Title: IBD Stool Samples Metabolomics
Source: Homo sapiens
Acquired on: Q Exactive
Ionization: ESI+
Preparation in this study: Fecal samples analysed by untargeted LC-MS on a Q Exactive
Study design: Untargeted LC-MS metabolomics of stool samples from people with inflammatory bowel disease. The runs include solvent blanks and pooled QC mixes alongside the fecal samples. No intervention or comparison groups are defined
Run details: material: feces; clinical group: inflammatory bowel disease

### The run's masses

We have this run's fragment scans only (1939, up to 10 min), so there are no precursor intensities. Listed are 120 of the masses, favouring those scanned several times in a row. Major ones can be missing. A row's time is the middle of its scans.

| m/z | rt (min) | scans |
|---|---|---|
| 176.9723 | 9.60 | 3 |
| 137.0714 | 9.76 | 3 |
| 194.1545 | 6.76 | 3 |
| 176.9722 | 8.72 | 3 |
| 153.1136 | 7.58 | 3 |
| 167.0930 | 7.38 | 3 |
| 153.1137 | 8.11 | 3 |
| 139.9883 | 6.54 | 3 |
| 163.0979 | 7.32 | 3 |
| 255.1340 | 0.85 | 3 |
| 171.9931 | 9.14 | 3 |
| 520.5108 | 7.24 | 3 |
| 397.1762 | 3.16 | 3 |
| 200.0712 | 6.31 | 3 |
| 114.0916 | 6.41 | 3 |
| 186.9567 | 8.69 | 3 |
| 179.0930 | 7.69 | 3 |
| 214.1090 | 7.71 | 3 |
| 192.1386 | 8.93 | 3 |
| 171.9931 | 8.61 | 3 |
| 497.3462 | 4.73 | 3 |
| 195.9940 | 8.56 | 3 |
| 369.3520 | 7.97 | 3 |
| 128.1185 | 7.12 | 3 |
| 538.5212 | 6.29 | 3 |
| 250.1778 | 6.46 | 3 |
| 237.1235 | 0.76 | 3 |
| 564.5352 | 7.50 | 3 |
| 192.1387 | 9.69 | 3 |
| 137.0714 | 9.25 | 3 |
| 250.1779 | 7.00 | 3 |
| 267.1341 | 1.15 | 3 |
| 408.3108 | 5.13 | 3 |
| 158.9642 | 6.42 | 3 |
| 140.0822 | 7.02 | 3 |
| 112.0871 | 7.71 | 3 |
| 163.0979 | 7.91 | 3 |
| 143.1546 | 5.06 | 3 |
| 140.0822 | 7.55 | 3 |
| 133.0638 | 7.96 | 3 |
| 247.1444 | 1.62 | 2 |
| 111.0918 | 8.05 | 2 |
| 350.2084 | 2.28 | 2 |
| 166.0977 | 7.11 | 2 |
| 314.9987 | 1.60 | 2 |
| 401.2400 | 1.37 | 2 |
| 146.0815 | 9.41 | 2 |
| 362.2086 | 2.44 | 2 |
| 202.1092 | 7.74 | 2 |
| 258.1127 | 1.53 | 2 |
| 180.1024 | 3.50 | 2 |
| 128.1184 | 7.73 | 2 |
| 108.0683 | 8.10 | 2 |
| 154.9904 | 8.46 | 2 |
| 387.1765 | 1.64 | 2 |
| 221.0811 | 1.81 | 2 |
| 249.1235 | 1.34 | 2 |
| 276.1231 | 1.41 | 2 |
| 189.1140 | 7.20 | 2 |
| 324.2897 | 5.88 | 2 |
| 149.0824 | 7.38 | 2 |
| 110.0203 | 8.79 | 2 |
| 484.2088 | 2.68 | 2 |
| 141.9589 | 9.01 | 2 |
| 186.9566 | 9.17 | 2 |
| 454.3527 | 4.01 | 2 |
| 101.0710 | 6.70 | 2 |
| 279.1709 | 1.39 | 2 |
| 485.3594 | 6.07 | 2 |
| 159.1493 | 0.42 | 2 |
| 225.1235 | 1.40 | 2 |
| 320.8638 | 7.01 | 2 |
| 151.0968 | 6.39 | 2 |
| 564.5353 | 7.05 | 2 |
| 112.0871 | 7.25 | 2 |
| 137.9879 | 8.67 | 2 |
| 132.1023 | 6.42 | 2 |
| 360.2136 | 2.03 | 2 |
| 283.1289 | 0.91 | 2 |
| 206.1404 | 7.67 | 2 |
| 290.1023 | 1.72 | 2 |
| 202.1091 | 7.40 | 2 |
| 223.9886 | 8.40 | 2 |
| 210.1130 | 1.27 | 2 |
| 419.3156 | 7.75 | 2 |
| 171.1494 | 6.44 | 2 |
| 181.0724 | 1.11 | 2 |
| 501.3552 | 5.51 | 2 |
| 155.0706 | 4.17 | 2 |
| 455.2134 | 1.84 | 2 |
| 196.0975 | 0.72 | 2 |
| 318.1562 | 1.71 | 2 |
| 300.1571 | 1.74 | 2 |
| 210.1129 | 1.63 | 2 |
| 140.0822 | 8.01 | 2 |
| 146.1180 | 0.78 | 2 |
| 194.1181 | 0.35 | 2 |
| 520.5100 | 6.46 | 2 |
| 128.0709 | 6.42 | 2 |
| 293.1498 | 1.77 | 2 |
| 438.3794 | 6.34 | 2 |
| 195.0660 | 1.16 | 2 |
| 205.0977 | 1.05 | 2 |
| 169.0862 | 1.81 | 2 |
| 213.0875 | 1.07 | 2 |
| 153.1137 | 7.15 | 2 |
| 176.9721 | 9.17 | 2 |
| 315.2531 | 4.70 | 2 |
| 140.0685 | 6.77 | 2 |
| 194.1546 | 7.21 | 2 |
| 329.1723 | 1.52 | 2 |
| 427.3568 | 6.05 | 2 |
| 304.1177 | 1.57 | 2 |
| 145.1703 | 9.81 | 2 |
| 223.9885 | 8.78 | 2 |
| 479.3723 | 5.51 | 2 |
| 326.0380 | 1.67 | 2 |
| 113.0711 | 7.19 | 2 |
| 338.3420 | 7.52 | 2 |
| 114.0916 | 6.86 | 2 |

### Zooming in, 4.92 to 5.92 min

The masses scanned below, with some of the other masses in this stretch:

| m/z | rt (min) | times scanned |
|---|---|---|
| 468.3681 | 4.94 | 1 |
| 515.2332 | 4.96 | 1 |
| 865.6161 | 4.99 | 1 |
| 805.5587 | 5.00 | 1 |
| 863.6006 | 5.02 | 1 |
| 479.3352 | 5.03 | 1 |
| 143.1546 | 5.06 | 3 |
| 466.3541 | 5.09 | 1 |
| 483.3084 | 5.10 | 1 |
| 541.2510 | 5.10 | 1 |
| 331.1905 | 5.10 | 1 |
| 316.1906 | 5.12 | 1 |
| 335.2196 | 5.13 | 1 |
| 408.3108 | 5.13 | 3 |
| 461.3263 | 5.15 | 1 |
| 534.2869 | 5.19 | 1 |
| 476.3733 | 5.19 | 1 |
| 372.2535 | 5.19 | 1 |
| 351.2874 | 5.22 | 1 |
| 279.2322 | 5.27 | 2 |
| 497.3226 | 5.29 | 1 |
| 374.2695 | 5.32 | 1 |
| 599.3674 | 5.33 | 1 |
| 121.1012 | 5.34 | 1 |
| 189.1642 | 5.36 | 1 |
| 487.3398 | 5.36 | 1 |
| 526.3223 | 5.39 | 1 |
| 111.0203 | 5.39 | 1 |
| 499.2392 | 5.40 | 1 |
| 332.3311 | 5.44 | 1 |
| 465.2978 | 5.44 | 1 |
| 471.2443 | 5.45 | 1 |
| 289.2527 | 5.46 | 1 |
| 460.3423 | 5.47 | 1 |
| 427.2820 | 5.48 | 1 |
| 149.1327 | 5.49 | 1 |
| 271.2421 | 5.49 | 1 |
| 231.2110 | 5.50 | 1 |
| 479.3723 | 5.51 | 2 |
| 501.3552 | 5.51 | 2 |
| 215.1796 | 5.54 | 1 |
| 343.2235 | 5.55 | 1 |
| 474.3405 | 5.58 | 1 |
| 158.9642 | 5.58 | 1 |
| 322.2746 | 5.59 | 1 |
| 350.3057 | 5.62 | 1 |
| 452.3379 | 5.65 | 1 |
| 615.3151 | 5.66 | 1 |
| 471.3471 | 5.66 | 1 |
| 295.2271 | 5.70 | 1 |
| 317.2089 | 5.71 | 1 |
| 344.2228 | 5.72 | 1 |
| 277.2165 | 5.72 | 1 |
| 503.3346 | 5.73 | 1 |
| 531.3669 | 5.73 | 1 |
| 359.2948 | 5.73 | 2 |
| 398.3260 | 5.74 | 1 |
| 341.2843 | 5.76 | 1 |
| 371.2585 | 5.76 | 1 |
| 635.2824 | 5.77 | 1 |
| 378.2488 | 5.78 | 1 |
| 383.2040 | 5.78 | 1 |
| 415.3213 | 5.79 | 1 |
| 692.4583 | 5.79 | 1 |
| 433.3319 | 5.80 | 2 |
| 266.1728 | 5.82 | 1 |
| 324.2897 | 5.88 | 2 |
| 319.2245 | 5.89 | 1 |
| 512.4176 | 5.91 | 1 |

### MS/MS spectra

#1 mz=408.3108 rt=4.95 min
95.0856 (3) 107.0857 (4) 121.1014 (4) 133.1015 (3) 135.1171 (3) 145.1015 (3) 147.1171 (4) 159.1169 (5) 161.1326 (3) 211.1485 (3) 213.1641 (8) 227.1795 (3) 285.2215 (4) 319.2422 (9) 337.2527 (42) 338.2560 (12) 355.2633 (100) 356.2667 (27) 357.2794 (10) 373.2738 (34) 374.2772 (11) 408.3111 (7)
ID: The ion is C24H42NO4+. Likely class: Steroids and steroid derivatives.
Annotated peaks:
  121.1014: C9H13+
  147.1171: C11H15+
  159.1169: C12H15+
  213.1641: C16H21+
  319.2422: C24H31+
  337.2527: C24H33O+
  355.2633: C24H35O2+ (2 H2O + NH3 lost)
  373.2738: C24H37O3+ (H2O + NH3 lost)
  408.3111: precursor

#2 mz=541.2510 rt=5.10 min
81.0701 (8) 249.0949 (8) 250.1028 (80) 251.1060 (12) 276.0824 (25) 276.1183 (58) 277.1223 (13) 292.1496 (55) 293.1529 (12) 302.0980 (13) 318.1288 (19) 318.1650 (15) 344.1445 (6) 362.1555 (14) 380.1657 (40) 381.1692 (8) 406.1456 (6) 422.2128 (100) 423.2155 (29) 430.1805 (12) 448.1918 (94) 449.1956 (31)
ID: The ion is C33H34FN2O4+. Likely class: Pyrroles.
Annotated peaks:
  81.0701: C6H9+
  250.1028: C17H13FN+
  276.1183: C19H15FN+
  292.1496: C20H19FN+
  318.1650: C22H21FN+

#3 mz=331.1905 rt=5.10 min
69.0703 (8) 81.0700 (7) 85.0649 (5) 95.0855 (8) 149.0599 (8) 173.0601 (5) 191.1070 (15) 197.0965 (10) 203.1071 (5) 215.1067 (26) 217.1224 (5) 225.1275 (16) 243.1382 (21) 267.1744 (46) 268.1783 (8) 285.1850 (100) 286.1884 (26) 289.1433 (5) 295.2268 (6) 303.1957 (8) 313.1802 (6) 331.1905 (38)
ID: [M+H]+ of C20H26O4. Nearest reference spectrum carnosol, CC(C)c1cc2c(c(O)c1O)C13CCCC(C)(C)C1CC2OC3=O; the fit is partial, so an isomer is as likely. (Lipids and lipid-like molecules / Prenol lipids).
Annotated peaks:
  173.0601: C11H9O2+
  191.1070: C12H15O2+
  197.0965: C14H13O+
  203.1071: C13H15O2+
  215.1067: C14H15O2+
  217.1224: C14H17O2+
  225.1275: C16H17O+
  243.1382: C16H19O2+ (C4H8O2 lost)
  267.1744: C19H23O+ (CH2O2 + H2O lost)
  285.1850: C19H25O2+ (CH2O2 lost)
  289.1433: C17H21O4+ (C3H6 lost)
  303.1957: C19H27O3+ (CO lost)
  313.1802: C20H25O3+ (H2O lost)
  331.1905: precursor

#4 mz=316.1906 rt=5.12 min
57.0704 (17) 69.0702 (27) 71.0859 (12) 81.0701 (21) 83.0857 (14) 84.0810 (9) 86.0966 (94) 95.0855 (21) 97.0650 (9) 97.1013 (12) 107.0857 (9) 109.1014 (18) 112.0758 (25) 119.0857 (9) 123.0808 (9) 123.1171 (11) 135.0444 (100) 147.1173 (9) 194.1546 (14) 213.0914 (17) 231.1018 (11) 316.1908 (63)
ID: The ion is C19H26NO3+. Likely class: Benzodioxoles.
Annotated peaks:
  57.0704: C4H9+
  69.0702: C5H9+
  71.0859: C5H11+
  81.0701: C6H9+
  83.0857: C6H11+
  84.0810: C5H10N+
  86.0966: C5H12N+
  95.0855: C7H11+
  97.0650: C6H9O+
  97.1013: C7H13+
  107.0857: C8H11+
  109.1014: C8H13+
  112.0758: C6H10NO+
  119.0857: C9H11+
  123.0808: C8H11O+
  123.1171: C9H15+
  135.0444: C8H7O2+
  147.1173: C11H15+
  194.1546: C12H20NO+
  213.0914: C14H13O2+
  231.1018: C14H15O3+ (C5H11N lost)
  316.1908: precursor

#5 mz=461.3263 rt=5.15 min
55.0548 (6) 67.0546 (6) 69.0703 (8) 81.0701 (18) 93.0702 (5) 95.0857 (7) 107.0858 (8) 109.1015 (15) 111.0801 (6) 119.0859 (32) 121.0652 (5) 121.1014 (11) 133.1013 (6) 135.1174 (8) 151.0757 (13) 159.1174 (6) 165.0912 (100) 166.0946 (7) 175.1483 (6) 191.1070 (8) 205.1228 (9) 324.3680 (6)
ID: The ion is C28H45O5+.
Annotated peaks:
  55.0548: C4H7+
  67.0546: C5H7+
  69.0703: C5H9+
  81.0701: C6H9+
  93.0702: C7H9+
  95.0857: C7H11+
  107.0858: C8H11+
  109.1015: C8H13+
  111.0801: C7H11O+
  119.0859: C9H11+
  121.0652: C8H9O+
  121.1014: C9H13+
  133.1013: C10H13+
  135.1174: C10H15+
  151.0757: C9H11O2+
  159.1174: C12H15+
  165.0912: C10H13O2+
  175.1483: C13H19+
  191.1070: C12H15O2+
  205.1228: C13H17O2+

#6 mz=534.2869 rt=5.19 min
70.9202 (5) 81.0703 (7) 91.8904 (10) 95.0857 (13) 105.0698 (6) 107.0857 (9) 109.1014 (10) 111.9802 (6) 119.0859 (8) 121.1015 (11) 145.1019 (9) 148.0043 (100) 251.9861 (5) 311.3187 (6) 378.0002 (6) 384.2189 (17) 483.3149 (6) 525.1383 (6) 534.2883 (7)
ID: Likely formula C27H45NO6S ([M+Na]+, ion C27H45NNaO6S+).
Annotated peaks:
  81.0703: C6H9+
  95.0857: C7H11+
  105.0698: C8H9+
  107.0857: C8H11+
  109.1014: C8H13+
  119.0859: C9H11+
  121.1015: C9H13+
  145.1019: C11H13+
  148.0043: C2H7NNaO3S+
  384.2189: C18H35NNaO4S+
  534.2883: precursor
Chance of each structure for C27H45NO6S [M+Na]+:
  0.38 CC(C1CC1C(=O)NCCS(=O)(=O)O)C1CCC2C3C(O)CC4CC(O)CCC4(C)C3CCC12C
  0.05 CC(CC(C)C1CCC2C3C(=O)CC4CC(O)CCC4(C)C3CCC12C)C(=O)NCCS(=O)(=O)O
  0.03 CC(CCC(=O)NCCS(=O)(=O)O)C1CCC2C3CCC4CC(OC=O)CCC4(C)C3CCC12C (in silico)
  0.54 something else

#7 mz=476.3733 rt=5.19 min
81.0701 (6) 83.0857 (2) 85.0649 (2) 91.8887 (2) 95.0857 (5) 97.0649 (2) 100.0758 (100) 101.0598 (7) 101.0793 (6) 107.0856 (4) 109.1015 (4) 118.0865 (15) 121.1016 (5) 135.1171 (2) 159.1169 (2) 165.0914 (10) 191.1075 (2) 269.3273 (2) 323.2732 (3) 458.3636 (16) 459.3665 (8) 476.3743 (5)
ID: The ion is C29H50NO4+. Likely class: Steroids and steroid derivatives.
Annotated peaks:
  81.0701: C6H9+
  95.0857: C7H11+
  100.0758: C5H10NO+
  101.0598: C5H9O2+
  118.0865: C5H12NO2+
  121.1016: C9H13+
  165.0914: C10H13O2+
  458.3636: C29H48NO3+ (H2O lost)
  476.3743: precursor

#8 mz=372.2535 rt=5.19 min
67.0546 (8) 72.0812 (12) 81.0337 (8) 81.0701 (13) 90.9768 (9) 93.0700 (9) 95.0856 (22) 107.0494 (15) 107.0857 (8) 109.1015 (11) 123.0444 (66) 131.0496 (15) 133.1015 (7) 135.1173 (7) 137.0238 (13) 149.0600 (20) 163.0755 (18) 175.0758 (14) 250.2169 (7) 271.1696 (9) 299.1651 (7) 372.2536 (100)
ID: Likely formula C23H33NO3 ([M+H]+, ion C23H34NO3+). Likely class: Phenols.
Annotated peaks:
  67.0546: C5H7+
  72.0812: C4H10N+
  81.0337: C5H5O+
  81.0701: C6H9+
  93.0700: C7H9+
  95.0856: C7H11+
  107.0494: C7H7O+
  107.0857: C8H11+
  109.1015: C8H13+
  123.0444: C7H7O2+
  131.0496: C9H7O+
  133.1015: C10H13+
  135.1173: C10H15+
  137.0238: C7H5O3+
  149.0600: C9H9O2+
  163.0755: C10H11O2+
  175.0758: C11H11O2+
  250.2169: C16H28NO+
  271.1696: C18H23O2+
  299.1651: C19H23O3+ (C4H11N lost)
  372.2536: precursor
Chance of each structure for C23H33NO3 [M+H]+:
  0.18 CC(C)CNC(=O)C=CC=CCCCCCCC=Cc1ccc(O)c(O)c1 (in silico)
  0.03 CC(C)CNC(=O)C=CCCCCCCCC=Cc1ccc2c(c1)OCO2
  0.79 something else

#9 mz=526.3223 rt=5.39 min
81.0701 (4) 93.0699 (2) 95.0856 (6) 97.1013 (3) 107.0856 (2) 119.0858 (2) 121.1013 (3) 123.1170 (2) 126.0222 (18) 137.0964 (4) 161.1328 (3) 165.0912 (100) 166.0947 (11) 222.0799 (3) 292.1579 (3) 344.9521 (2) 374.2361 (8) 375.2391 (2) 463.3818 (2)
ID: Likely formula C28H47NO6S ([M+H]+, ion C28H48NO6S+). Likely class: Prenol lipids.
Annotated peaks:
  95.0856: C7H11+
  126.0222: C2H8NO3S+
  165.0912: C10H13O2+
  374.2361: C19H36NO4S+
Chance of each structure for C28H47NO6S [M+H]+:
  0.17 Cc1c(C)c2c(c(C)c1O)CCC(C)(CCCC(C)CCCC(C)CCC(=O)NCCS(=O)(=O)O)O2 (in silico)
  0.83 something else

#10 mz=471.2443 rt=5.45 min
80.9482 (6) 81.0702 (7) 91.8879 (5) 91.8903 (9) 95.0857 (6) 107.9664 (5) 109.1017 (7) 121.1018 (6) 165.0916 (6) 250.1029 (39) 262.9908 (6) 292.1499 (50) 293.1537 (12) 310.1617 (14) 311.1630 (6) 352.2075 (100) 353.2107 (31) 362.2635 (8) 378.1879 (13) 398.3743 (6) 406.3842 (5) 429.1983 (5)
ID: [M+H]+ of C30H31FN2O2; best candidate, uncertain: CC(O)CCn1c(-c2ccc(F)cc2)c(-c2ccccc2)c(C(=O)Nc2ccccc2)c1C(C)C. Likely class: Pyrroles.
Annotated peaks:
  81.0702: C6H9+
  95.0857: C7H11+
  109.1017: C8H13+
  165.0916: C10H13O2+
  250.1029: C17H13FN+
  292.1499: C20H19FN+
  310.1617: C20H21FNO+
  378.1879: C24H25FNO2+ (C6H7N lost)
  429.1983: C27H26FN2O2+ (C3H6 lost)
Chance of each structure for C30H31FN2O2 [M+H]+:
  0.60 CC(O)CCn1c(-c2ccc(F)cc2)c(-c2ccccc2)c(C(=O)Nc2ccccc2)c1C(C)C
  0.40 something else

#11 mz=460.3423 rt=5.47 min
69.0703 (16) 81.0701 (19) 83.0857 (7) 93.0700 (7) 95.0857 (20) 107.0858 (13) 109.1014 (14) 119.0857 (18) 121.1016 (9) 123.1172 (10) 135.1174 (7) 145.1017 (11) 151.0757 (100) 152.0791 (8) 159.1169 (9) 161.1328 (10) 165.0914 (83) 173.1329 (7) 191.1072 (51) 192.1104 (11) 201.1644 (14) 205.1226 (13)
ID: [M+NH4]+ of C28H42O4; a weak lead is COc1cc(C)c2c(c1)CCC(C)(CCC=C(C)CCC=C(C)CCCC(C)C(=O)O)O2 or something close to it. Likely class: Prenol lipids.
Annotated peaks:
  69.0703: C5H9+
  81.0701: C6H9+
  83.0857: C6H11+
  93.0700: C7H9+
  95.0857: C7H11+
  107.0858: C8H11+
  109.1014: C8H13+
  119.0857: C9H11+
  121.1016: C9H13+
  123.1172: C9H15+
  135.1174: C10H15+
  145.1017: C11H13+
  151.0757: C9H11O2+
  159.1169: C12H15+
  161.1328: C12H17+
  165.0914: C10H13O2+
  173.1329: C13H17+
  191.1072: C12H15O2+
  201.1644: C15H21+
  205.1226: C13H17O2+

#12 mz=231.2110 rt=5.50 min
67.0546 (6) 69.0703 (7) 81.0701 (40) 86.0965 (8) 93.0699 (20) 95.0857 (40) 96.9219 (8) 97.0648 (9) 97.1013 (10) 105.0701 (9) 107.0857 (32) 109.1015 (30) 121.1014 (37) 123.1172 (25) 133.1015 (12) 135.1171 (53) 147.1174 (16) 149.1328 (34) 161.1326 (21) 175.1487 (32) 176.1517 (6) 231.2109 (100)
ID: Neutral losses: C4H8 to 175.1487. Fragments with one fitting formula: 161.1326 C12H17+, 149.1328 C11H17+, 147.1174 C11H15+, 135.1171 C10H15+, 133.1015 C10H13+, 123.1172 C9H15+, 121.1014 C9H13+, 109.1015 C8H13+, 107.0857 C8H11+, 105.0701 C8H9+, 97.1013 C7H13+, 95.0857 C7H11+, 93.0699 C7H9+, 81.0701 C6H9+, 69.0703 C5H9+, 67.0546 C5H7+.

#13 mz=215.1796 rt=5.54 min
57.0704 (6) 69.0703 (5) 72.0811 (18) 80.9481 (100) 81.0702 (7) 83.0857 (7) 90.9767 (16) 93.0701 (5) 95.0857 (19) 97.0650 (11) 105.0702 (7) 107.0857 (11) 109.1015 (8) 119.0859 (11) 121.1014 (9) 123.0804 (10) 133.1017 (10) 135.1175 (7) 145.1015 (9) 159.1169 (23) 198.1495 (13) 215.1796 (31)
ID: Tentative composition C16H23+. May be an in-source fragment. Much of the strong signal is not assigned to this ion.

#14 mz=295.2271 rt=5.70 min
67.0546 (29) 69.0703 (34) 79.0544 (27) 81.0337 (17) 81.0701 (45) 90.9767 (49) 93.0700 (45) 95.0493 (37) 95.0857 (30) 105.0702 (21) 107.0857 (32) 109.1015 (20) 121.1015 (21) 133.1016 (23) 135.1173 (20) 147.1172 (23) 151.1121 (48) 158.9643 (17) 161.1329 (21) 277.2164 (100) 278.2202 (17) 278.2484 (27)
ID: Likely formula C18H30O3 ([M+H]+, ion C18H31O3+).
Annotated peaks:
  67.0546: C5H7+
  69.0703: C5H9+
  79.0544: C6H7+
  81.0337: C5H5O+
  81.0701: C6H9+
  93.0700: C7H9+
  95.0493: C6H7O+
  95.0857: C7H11+
  105.0702: C8H9+
  107.0857: C8H11+
  109.1015: C8H13+
  121.1015: C9H13+
  133.1016: C10H13+
  135.1173: C10H15+
  147.1172: C11H15+
  151.1121: C10H15O+
  161.1329: C12H17+
  277.2164: C18H29O2+ (H2O lost)

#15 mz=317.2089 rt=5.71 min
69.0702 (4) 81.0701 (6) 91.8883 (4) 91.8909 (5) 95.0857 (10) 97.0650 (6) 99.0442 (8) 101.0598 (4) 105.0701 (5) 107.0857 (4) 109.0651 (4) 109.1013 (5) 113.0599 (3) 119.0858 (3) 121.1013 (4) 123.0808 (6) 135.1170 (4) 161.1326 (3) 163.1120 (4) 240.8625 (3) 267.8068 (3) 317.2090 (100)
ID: Comes out with scan 14, and together they fit one molecule, C18H30O3, as [M+H]+ there and [M+Na]+ here. So this ion is probably C18H30NaO3+.
Annotated peaks:
  69.0702: C5H9+
  81.0701: C6H9+
  95.0857: C7H11+
  97.0650: C6H9O+
  99.0442: C5H7O2+
  101.0598: C5H9O2+
  105.0701: C8H9+
  107.0857: C8H11+
  109.0651: C7H9O+
  109.1013: C8H13+
  113.0599: C6H9O2+
  119.0858: C9H11+
  121.1013: C9H13+
  123.0808: C8H11O+
  135.1170: C10H15+
  161.1326: C12H17+
  163.1120: C11H15O+
  317.2090: precursor

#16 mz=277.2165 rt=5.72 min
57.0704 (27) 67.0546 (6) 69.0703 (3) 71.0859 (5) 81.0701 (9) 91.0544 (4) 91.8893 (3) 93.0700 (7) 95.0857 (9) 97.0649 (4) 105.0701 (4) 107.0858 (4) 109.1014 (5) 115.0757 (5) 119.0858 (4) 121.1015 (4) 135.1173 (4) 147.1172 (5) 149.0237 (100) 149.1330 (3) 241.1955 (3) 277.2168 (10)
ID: Appears at about the same time as scan 14, and together they fit one molecule, C18H30O3, as [M+H]+ there and [M+H-H2O]+ here. So this ion is probably C18H29O2+.

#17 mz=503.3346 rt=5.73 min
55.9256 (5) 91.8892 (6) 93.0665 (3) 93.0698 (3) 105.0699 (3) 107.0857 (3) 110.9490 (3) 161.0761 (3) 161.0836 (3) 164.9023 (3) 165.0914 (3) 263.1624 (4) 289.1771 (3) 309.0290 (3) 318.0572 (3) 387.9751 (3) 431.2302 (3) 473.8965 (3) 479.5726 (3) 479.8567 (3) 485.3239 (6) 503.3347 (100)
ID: Tentative composition C28H48NaO6+.

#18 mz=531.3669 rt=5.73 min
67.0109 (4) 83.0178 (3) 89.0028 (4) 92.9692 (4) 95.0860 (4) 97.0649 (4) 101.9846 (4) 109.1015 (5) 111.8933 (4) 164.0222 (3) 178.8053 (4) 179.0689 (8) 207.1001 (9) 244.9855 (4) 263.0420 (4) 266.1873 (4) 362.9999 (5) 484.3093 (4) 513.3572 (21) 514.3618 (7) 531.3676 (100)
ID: Tentative composition C30H52NaO6+.
Annotated peaks:
  95.0860: C7H11+
  97.0649: C6H9O+
  109.1015: C8H13+
  179.0689: C8H12NaO3+
  207.1001: C10H16NaO3+
  266.1873: C16H26O3+•
  513.3572: C30H50NaO5+ (H2O lost)
  531.3676: precursor

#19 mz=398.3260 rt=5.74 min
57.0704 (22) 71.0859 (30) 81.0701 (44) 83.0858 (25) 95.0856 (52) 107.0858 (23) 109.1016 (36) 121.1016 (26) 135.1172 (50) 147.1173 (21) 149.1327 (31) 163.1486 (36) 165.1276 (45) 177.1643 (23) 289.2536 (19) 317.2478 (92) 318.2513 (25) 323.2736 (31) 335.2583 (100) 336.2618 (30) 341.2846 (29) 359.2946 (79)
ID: Likely formula C23H40O4 ([M+NH4]+, ion C23H44NO4+).
Annotated peaks:
  57.0704: C4H9+
  71.0859: C5H11+
  81.0701: C6H9+
  83.0858: C6H11+
  95.0856: C7H11+
  107.0858: C8H11+
  109.1016: C8H13+
  121.1016: C9H13+
  135.1172: C10H15+
  147.1173: C11H15+
  149.1327: C11H17+
  163.1486: C12H19+
  165.1276: C11H17O+
  177.1643: C13H21+
  289.2536: C20H33O+
  317.2478: C21H33O2+
  335.2583: C21H35O3+

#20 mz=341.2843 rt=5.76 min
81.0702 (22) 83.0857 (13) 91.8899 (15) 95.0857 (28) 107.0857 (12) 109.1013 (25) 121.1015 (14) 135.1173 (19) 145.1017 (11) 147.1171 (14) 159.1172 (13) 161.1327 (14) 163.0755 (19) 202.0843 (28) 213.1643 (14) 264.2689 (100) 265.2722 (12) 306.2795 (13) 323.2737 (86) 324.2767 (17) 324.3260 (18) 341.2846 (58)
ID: Tentative composition C24H37O+. A better scan would help confirm this.
Annotated peaks:
  81.0702: C6H9+
  83.0857: C6H11+
  95.0857: C7H11+
  107.0857: C8H11+
  109.1013: C8H13+
  121.1015: C9H13+
  135.1173: C10H15+
  145.1017: C11H13+
  147.1171: C11H15+
  159.1172: C12H15+
  161.1327: C12H17+
  213.1643: C16H21+
  323.2737: C24H35+ (H2O lost)
  341.2846: precursor
Chance of each structure for C24H36O [M+H]+:
  0.11 C#CCC(C)C1CCC2C3CC=C4CC(O)CCC4(C)C3CCC12C
  0.89 something else

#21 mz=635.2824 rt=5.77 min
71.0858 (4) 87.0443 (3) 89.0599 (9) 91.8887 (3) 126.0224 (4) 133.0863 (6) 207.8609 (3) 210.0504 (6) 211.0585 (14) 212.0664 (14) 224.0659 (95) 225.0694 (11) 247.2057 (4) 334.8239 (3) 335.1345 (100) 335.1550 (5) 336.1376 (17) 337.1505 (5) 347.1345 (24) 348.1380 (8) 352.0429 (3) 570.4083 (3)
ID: Fragments with one fitting formula: 133.0863 C6H13O3+, 89.0599 C4H9O2+.

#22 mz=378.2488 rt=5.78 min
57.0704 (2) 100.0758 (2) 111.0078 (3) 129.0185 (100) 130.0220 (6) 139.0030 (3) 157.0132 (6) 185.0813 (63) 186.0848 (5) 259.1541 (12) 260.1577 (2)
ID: Putatively Tributyl citrate (C18H32O7, [M+NH4]+): CCCCOC(=O)CC(O)(CC(=O)OCCCC)C(=O)OCCCC. Class: Organic acids and derivatives > Carboxylic acids and derivatives.
Annotated peaks:
  57.0704: C4H9+ from *CCCC
  111.0078: C5H3O3+
  129.0185: C5H5O4+
  157.0132: C6H5O5+
  185.0813: C9H13O4+
  259.1541: C13H23O5+

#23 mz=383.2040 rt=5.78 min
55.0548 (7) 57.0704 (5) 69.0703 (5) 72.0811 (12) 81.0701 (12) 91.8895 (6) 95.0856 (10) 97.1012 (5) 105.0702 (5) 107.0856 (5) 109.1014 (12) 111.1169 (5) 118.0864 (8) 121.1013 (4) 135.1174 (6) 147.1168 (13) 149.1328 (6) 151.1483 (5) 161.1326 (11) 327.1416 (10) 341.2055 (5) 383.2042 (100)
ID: Comes out with scan 22, and the two masses fit one molecule, C18H32O7, as [M+NH4]+ there and [M+Na]+ here. [M+Na]+ of C18H32O7; a weak lead is Tributyl citrate, CCCCOC(=O)CC(O)(CC(=O)OCCCC)C(=O)OCCCC or something close to it. Likely class: Carboxylic acids and derivatives. A better scan would help confirm this.
Annotated peaks:
  55.0548: C4H7+
  57.0704: C4H9+
  69.0703: C5H9+
  81.0701: C6H9+
  95.0856: C7H11+
  97.1012: C7H13+
  105.0702: C8H9+
  107.0856: C8H11+
  109.1014: C8H13+
  111.1169: C8H15+
  121.1013: C9H13+
  135.1174: C10H15+
  147.1168: C11H15+
  149.1328: C11H17+
  151.1483: C11H19+
  161.1326: C12H17+
  327.1416: C14H24NaO7+ (C4H8 lost)
  383.2042: precursor
Chance of each structure for C18H32O7 [M+Na]+:
  0.21 Tributyl citrate, CCCCOC(=O)CC(O)(CC(=O)OCCCC)C(=O)OCCCC
  0.06 C#CCOCCOCCOCCOCCOCCC(=O)OC(C)(C)C
  0.03 tris(2-methylpropyl) 2-hydroxypropane-1,2,3-tricarboxylate, CC(C)COC(=O)CC(O)(CC(=O)OCC(C)C)C(=O)OCC(C)C
  0.70 something else

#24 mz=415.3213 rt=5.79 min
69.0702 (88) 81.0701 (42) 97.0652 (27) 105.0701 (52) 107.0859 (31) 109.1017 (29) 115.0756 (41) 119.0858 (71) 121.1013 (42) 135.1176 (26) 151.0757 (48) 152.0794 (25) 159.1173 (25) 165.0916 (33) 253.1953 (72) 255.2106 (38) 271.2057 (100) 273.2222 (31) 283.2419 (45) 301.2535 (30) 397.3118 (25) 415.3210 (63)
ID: [M+H]+ of C27H42O3; a weak lead is Smilagenone, CC1CCC2(OC1)OC1CC3C4CCC5CC(=O)CCC5(C)C4CCC3(C)C1C2C or something close to it.
Annotated peaks:
  69.0702: C5H9+
  81.0701: C6H9+
  97.0652: C6H9O+
  105.0701: C8H9+
  107.0859: C8H11+
  109.1017: C8H13+
  115.0756: C6H11O2+
  119.0858: C9H11+
  121.1013: C9H13+
  135.1176: C10H15+
  151.0757: C9H11O2+
  159.1173: C12H15+
  165.0916: C10H13O2+
  253.1953: C19H25+
  255.2106: C19H27+
  271.2057: C19H27O+
  273.2222: C19H29O+
  283.2419: C21H31+
  301.2535: C21H33O+
  397.3118: C27H41O2+ (H2O lost)
  415.3210: precursor
Chance of each structure:
  0.42 Smilagenone, CC1CCC2(OC1)OC1CC3C4CCC5CC(=O)CCC5(C)C4CCC3(C)C1C2C as [M+H]+
  0.05 Gitogenin, CC1CCC2(OC1)OC1CC3C4CCC5CC(O)C(O)CC5(C)C4CCC3(C)C1C2C as [M+H-H2O]+
  0.04 CC1CCC2(OC1)OC1C(=O)C3C4CCC5CCCCC5(C)C4CCC3(C)C1C2C as [M+H]+
  0.04 CC1CCC2(OC1)OC1CC3C4CCC5CCCCC5(C)C4C(=O)CC3(C)C1C2C as [M+H]+
  0.45 something else

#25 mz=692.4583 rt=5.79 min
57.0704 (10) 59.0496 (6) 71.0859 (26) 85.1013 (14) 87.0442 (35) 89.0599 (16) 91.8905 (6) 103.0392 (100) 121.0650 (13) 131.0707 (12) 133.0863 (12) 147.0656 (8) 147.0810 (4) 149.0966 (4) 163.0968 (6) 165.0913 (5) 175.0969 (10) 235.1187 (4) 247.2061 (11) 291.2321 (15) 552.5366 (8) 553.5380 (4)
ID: [M+NH4]+ of C35H62O12; a weak lead is CCCCCCCCCc1ccc(OCCOCCOCCOCCOCCOCCOCCOCCOCCOCC(=O)O)cc1 or something close to it.
Annotated peaks:
  57.0704: C4H9+
  59.0496: C3H7O+
  71.0859: C5H11+
  85.1013: C6H13+
  87.0442: C4H7O2+
  89.0599: C4H9O2+
  103.0392: C4H7O3+
  121.0650: C8H9O+
  131.0707: C6H11O3+
  133.0863: C6H13O3+
  147.0656: C6H11O4+
  147.0810: C10H11O+
  149.0966: C10H13O+
  163.0968: C7H15O4+
  165.0913: C10H13O2+
  175.0969: C8H15O4+
  247.2061: C17H27O+
  291.2321: C19H31O2+
Chance of each structure for C35H62O12 [M+NH4]+:
  0.42 CCCCCCCCCc1ccc(OCCOCCOCCOCCOCCOCCOCCOCCOCCOCC(=O)O)cc1
  0.06 CCC(C)CCC(CC)c1ccc(OCCOCCOCCOCCOCCOCCOCCOCCOCCOCC(=O)O)cc1
  0.52 something else

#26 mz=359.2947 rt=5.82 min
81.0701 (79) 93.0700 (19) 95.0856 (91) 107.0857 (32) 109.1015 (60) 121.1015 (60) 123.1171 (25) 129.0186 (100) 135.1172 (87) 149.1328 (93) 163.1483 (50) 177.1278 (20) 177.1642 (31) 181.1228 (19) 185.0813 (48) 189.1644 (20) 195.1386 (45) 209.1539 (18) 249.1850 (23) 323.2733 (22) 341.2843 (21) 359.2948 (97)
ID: [M+H-H2O]+ of C24H40O3; best candidate, uncertain: Lithocholic acid, CC(CCC(=O)O)C1CCC2C3CCC4CC(O)CCC4(C)C3CCC12C. Likely class: Steroids and steroid derivatives.
Annotated peaks:
  81.0701: C6H9+
  93.0700: C7H9+
  95.0856: C7H11+
  107.0857: C8H11+
  109.1015: C8H13+
  121.1015: C9H13+
  123.1171: C9H15+
  135.1172: C10H15+
  149.1328: C11H17+
  163.1483: C12H19+
  177.1278: C12H17O+
  177.1642: C13H21+
  181.1228: C11H17O2+
  189.1644: C14H21+
  195.1386: C12H19O2+
  209.1539: C13H21O2+
  249.1850: C16H25O2+
  323.2733: C24H35+ (2 H2O lost)
  341.2843: C24H37O+ (H2O lost)
  359.2948: precursor
Chance of each structure for C24H40O3 [M+H-H2O]+:
  0.59 Lithocholic acid, CC(CCC(=O)O)C1CCC2C3CCC4CC(O)CCC4(C)C3CCC12C
  0.04 CC(CCC(=O)O)C1CCC2C3CCC4CCCC(O)C4(C)C3CCC12C
  0.03 7alpha-Hydroxy-5beta-cholan-24-oic Acid, CC(CCC(=O)O)C1CCC2C3C(O)CC4CCCCC4(C)C3CCC12C
  0.34 something else

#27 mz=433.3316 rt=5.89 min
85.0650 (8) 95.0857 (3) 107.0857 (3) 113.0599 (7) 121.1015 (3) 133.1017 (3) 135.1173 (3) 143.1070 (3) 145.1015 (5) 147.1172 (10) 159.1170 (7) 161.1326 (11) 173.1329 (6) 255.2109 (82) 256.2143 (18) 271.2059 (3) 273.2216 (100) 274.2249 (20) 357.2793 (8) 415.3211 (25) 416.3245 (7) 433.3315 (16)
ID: [M+H]+ of C27H44O4; a weak lead is Barbourgenin, CC1C2C(CC3C4CCC5CC(O)CCC5(C)C4CCC32C)OC12CCC(CO)CO2 or something close to it.
Annotated peaks:
  85.0650: C5H9O+
  113.0599: C6H9O2+
  145.1015: C11H13+
  147.1172: C11H15+
  159.1170: C12H15+
  161.1326: C12H17+
  173.1329: C13H17+
  255.2109: C19H27+
  273.2216: C19H29O+
  357.2793: C24H37O2+ (C3H8O2 lost)
  415.3211: C27H43O3+ (H2O lost)
  433.3315: precursor

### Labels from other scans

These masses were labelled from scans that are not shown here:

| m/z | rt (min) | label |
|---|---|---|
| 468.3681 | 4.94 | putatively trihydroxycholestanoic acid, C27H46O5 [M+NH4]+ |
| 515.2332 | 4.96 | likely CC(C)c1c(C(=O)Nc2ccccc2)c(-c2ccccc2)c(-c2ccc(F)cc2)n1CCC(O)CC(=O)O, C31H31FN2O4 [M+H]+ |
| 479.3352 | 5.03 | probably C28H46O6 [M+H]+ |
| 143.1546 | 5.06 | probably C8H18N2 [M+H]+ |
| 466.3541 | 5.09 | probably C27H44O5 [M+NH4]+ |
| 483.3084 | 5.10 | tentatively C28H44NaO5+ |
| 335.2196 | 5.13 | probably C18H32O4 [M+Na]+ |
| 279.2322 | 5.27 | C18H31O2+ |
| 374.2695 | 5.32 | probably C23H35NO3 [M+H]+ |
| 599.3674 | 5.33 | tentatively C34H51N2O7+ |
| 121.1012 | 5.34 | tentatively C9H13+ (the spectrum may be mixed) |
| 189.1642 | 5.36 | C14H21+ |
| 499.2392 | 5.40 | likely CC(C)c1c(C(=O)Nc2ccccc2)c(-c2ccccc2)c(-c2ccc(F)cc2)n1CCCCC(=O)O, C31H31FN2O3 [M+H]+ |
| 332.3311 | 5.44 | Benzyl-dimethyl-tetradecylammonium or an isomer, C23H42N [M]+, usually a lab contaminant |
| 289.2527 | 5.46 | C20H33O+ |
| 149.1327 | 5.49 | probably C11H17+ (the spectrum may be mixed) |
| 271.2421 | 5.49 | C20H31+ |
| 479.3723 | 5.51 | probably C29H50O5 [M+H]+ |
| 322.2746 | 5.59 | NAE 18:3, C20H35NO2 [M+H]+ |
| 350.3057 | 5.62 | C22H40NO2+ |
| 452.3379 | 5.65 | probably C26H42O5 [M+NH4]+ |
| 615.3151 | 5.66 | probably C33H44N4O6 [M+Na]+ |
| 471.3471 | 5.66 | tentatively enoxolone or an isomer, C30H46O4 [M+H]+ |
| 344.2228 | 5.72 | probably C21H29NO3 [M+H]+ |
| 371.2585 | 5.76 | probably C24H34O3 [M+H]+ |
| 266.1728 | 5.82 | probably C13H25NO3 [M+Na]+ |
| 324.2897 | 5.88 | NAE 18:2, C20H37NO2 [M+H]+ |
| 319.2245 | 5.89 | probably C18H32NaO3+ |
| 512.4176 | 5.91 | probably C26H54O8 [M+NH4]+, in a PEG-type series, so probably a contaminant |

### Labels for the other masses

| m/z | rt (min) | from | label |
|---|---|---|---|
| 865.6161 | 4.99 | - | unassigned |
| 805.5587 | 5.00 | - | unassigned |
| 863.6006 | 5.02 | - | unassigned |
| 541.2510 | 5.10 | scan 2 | C33H34FN2O4+ |
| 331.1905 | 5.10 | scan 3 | tentatively carnosol or an isomer, C20H26O4 [M+H]+ |
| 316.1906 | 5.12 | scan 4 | C19H26NO3+ |
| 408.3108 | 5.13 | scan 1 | C24H42NO4+ |
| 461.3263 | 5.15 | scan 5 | C28H45O5+ |
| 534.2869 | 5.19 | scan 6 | probably C27H45NO6S [M+Na]+ |
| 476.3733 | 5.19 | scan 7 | C29H50NO4+ |
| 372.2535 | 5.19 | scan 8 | probably C23H33NO3 [M+H]+ |
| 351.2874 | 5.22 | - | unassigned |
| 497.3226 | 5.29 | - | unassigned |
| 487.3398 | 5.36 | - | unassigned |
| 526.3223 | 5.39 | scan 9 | probably C28H47NO6S [M+H]+ |
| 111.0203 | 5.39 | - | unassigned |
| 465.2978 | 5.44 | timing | probably [M+Na]+ of the molecule that gives 460.3423 (C28H42O4) |
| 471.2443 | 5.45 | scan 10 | tentatively CC(O)CCn1c(-c2ccc(F)cc2)c(-c2ccccc2)c(C(=O)Nc2ccccc2)c1C(C)C, C30H31FN2O2 [M+H]+ |
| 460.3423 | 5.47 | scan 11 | tentatively COc1cc(C)c2c(c1)CCC(C)(CCC=C(C)CCC=C(C)CCCC(C)C(=O)O)O2 or an isomer, C28H42O4 [M+NH4]+ |
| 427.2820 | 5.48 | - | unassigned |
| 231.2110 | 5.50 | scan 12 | unassigned |
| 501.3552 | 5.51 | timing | probably [M+Na]+ of the molecule that gives 479.3723 (C29H50O5) |
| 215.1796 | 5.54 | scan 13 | tentatively C16H23+ (the spectrum may be mixed) |
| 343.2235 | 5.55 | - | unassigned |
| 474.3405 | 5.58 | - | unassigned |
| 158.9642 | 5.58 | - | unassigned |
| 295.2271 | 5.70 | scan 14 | probably C18H30O3 [M+H]+ |
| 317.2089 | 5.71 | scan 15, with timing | probably [M+Na]+ of the molecule that gives 295.2271 (C18H30O3) |
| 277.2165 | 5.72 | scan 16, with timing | probably [M+H-H2O]+ of the molecule that gives 295.2271 (C18H30O3) |
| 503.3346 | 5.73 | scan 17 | tentatively C28H48NaO6+ |
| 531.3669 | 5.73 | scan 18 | tentatively C30H52NaO6+ |
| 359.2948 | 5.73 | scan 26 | tentatively Lithocholic acid, C24H40O3 [M+H-H2O]+ |
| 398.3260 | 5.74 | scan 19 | probably C23H40O4 [M+NH4]+ |
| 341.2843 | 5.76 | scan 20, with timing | probably [M+H-2H2O]+ of the molecule that gives 359.2948 (tentatively Lithocholic acid) |
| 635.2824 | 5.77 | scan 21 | unassigned |
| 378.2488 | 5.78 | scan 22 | putatively Tributyl citrate, C18H32O7 [M+NH4]+, usually a lab contaminant |
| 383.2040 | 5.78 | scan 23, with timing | probably [M+Na]+ of the molecule that gives 378.2488 (putatively Tributyl citrate), usually a lab contaminant |
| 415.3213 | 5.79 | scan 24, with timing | tentatively Smilagenone or an isomer, C27H42O3 [M+H]+, though it may just be [M+H-H2O]+ of the molecule that gives 433.3319 (tentatively Barbourgenin or an isomer) |
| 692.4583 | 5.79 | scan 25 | tentatively CCCCCCCCCc1ccc(OCCOCCOCCOCCOCCOCCOCCOCCOCCOCC(=O)O)cc1 or an isomer, C35H62O12 [M+NH4]+, usually a lab contaminant |
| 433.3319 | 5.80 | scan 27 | tentatively Barbourgenin or an isomer, C27H44O4 [M+H]+ |

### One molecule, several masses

- At 5.47 min, 2 masses probably come from one molecule, tentatively COc1cc(C)c2c(c1)CCC(C)(CCC=C(C)CCC=C(C)CCCC(C)C(=O)O)O2 or an isomer (C28H42O4): 460.3423 [M+NH4]+ and 465.2978 [M+Na]+.
- At 5.51 min, 2 masses probably come from one molecule, C29H50O5: 479.3723 [M+H]+ and 501.3552 [M+Na]+.
- At 5.70 min, 3 masses probably come from one molecule, C18H30O3: 295.2271 [M+H]+, 317.2089 [M+Na]+ and 277.2165 [M+H-H2O]+.
- At 5.73 min, 2 masses probably come from one molecule, tentatively Lithocholic acid (C24H40O3): 359.2948 [M+H-H2O]+ and 341.2843 [M+H-2H2O]+.
- At 5.78 min, 2 masses probably come from one molecule, putatively Tributyl citrate (C18H32O7), usually a lab contaminant: 378.2488 [M+NH4]+ and 383.2040 [M+Na]+.